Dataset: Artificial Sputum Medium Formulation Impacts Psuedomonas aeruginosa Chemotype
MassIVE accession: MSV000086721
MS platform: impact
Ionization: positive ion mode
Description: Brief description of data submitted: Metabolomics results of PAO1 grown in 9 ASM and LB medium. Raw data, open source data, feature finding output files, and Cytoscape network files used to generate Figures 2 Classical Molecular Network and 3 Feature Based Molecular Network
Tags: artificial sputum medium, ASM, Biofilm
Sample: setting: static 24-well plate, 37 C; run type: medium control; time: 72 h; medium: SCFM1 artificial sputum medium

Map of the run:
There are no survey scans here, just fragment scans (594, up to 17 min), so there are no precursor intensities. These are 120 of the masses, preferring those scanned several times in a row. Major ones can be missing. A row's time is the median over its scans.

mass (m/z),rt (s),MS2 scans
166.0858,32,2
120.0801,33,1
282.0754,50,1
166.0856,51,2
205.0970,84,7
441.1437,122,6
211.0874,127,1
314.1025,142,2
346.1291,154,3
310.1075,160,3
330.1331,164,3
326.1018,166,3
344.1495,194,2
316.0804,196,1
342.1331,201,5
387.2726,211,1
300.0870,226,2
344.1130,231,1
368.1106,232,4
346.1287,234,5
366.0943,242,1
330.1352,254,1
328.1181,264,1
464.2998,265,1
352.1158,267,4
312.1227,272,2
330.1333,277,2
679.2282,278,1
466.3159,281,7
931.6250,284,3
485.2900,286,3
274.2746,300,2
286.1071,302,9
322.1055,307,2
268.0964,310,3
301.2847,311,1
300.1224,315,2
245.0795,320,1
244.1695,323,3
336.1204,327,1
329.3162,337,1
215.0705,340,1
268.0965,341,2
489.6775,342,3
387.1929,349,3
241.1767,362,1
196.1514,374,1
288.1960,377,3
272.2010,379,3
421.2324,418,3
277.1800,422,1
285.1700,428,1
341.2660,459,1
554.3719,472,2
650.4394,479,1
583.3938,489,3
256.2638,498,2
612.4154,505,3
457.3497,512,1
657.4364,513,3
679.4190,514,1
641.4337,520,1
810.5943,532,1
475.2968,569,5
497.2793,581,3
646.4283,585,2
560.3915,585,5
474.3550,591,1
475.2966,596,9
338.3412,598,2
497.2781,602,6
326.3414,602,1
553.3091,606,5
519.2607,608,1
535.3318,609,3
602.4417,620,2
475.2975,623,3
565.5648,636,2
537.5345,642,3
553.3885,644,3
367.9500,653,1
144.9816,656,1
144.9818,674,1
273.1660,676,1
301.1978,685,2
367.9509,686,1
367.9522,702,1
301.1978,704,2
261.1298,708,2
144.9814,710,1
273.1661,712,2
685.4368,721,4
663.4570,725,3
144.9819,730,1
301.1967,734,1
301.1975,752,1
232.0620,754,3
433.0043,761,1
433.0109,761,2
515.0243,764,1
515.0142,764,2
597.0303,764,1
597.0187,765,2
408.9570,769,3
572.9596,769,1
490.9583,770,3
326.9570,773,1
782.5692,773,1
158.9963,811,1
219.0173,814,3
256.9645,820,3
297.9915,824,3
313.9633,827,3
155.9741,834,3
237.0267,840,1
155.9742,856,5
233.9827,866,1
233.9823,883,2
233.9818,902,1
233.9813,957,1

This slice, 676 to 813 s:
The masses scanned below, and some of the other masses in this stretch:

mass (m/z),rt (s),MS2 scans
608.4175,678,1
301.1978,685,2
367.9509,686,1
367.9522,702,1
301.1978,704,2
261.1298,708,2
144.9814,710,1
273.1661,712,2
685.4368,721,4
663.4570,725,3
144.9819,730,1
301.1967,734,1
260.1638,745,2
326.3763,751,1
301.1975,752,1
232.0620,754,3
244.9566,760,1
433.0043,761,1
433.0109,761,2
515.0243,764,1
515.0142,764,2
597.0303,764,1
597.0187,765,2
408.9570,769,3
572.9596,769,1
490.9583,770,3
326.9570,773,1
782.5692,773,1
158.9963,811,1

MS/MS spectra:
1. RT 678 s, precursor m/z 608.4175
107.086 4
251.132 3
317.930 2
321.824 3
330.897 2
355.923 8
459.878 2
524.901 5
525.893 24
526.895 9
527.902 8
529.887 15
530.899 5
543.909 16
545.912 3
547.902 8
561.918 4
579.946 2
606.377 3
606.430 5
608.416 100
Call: Best ion formula, uncertain: C36H60NNaO3P+. Another ion of the same compound would help confirm this.

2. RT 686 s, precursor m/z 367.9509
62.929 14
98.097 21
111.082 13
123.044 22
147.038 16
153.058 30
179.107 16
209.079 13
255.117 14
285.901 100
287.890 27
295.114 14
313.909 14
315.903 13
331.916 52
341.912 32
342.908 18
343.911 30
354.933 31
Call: Reads as inorganic or metal-containing ion. A better scan would help confirm this.

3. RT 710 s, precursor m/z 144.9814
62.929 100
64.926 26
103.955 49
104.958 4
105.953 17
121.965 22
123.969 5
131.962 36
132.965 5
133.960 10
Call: Reads as inorganic or metal-containing ion.

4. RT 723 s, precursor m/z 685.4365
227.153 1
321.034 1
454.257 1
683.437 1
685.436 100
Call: The ion is C42H63NaO4P+. Another ion of the same compound would help confirm this.

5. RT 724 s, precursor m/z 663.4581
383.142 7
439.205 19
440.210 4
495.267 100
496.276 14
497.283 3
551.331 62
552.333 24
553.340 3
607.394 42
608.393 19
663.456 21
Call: Tris(2,4-di-tert-butylphenyl)phosphate, C42H63O4P, [M+H]+, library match (level 2). SMILES CC(C)(C)c1ccc(OP(=O)(Oc2ccc(C(C)(C)C)cc2C(C)(C)C)Oc2ccc(C(C)(C)C)cc2C(C)(C)C)c(C(C)(C)C)c1. Compound class: Organic phosphoric acids and derivatives.
Peaks:
- 383.142 = C22H24O4P+
- 439.205 = C26H32O4P+
- 495.267 = C30H40O4P+ (loss of C12H24)
- 551.331 = C34H48O4P+ (loss of C8H16)
- 553.340 = C34H50O4P+ (loss of C8H14)
- 607.394 = C38H56O4P+ (loss of C4H8)
- 663.456 = C42H64O4P+ (precursor)

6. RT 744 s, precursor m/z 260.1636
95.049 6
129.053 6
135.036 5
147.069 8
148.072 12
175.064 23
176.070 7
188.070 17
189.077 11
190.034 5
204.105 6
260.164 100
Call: The ion is C16H22NO2+.

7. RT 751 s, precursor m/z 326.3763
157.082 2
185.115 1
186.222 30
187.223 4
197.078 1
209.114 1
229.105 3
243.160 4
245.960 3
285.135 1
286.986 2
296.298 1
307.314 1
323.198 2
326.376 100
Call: Tentatively Didecyl-dimethylammonium, CCCCCCCCCC[N+](C)(C)CCCCCCCCCC or a related isomer (C22H48N, [M]+). Class: Organonitrogen compounds. A better scan would help confirm this.
Structure candidates for C22H48N [M]+, most likely first:
- Didecyl-dimethylammonium, CCCCCCCCCC[N+](C)(C)CCCCCCCCCC (0.30)
- none of these (0.70)
Peaks:
- 186.222 = C12H28N+ (loss of C10H20)
- 326.376 = C22H48N+ (precursor)

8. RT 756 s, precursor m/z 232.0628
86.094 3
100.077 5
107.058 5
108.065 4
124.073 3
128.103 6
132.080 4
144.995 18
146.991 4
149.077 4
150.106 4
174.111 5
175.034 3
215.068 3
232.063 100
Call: Not annotated.

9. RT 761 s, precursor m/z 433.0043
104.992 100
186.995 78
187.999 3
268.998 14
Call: Likely salt cluster ion: C10H15O10Na6+.

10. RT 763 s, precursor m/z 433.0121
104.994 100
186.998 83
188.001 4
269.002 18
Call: Likely salt cluster ion: C10H15O10Na6+.

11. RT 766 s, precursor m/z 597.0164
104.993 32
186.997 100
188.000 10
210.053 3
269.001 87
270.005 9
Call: Likely salt cluster ion: C14H21O14Na8+.

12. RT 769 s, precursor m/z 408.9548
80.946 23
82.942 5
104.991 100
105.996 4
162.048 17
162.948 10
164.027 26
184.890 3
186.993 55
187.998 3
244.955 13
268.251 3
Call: Likely salt cluster ion: C8H12O8ClNa6+.

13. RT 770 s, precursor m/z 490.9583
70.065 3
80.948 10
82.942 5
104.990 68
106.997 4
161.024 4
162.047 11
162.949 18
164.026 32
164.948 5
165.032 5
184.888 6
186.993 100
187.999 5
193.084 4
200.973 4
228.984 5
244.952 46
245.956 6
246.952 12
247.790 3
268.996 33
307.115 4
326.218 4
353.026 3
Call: Likely salt cluster ion: C10H15O10ClNa7+.

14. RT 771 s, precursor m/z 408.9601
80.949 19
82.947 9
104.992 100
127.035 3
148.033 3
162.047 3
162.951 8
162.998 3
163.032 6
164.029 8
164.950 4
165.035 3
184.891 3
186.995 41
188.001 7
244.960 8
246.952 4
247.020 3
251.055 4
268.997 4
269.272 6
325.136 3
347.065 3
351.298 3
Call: Likely salt cluster ion: C8H12O8ClNa6+.

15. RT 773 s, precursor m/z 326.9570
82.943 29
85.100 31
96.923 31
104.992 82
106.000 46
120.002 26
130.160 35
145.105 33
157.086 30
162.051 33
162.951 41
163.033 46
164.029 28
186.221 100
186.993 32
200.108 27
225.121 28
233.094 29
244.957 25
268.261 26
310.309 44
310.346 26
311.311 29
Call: No annotation.

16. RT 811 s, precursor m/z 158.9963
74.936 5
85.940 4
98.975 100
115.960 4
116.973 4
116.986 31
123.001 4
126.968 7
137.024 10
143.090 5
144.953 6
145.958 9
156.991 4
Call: Reads as inorganic or metal-containing ion.

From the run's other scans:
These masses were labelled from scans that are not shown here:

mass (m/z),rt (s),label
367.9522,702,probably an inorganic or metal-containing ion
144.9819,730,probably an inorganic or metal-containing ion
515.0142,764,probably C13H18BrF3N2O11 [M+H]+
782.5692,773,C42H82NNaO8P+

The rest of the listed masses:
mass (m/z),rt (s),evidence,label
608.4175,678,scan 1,tentatively C36H60NNaO3P+
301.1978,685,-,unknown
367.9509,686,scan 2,probably an inorganic or metal-containing ion
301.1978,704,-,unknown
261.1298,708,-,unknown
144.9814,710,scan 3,probably an inorganic or metal-containing ion
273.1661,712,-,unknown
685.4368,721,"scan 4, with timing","probably [M+Na]+ of the molecule that gives 663.4570 (putatively Tris(2,4-di-tert-butylphenyl)phosphate), usually a lab contaminant"
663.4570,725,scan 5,"putatively Tris(2,4-di-tert-butylphenyl)phosphate, C42H63O4P [M+H]+, usually a lab contaminant"
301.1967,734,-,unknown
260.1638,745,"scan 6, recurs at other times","probably C16H22NO2+ (perhaps background, or a peak's tail)"
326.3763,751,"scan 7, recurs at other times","tentatively Didecyl-dimethylammonium or an isomer, C22H48N [M]+, usually a lab contaminant (perhaps background, or a peak's tail)"
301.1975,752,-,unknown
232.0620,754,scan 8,unknown
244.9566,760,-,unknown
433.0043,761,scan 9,probably a salt cluster ion
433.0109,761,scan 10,probably a salt cluster ion
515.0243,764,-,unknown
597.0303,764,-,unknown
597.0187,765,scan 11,probably a salt cluster ion
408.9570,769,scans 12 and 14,probably a salt cluster ion
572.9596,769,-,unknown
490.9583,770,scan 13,probably a salt cluster ion
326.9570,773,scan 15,unknown
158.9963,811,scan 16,probably an inorganic or metal-containing ion

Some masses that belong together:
- At 725 s, 2 masses probably come from one molecule, putatively Tris(2,4-di-tert-butylphenyl)phosphate (C42H63O4P), usually a lab contaminant: 663.4570 [M+H]+ and 685.4368 [M+Na]+.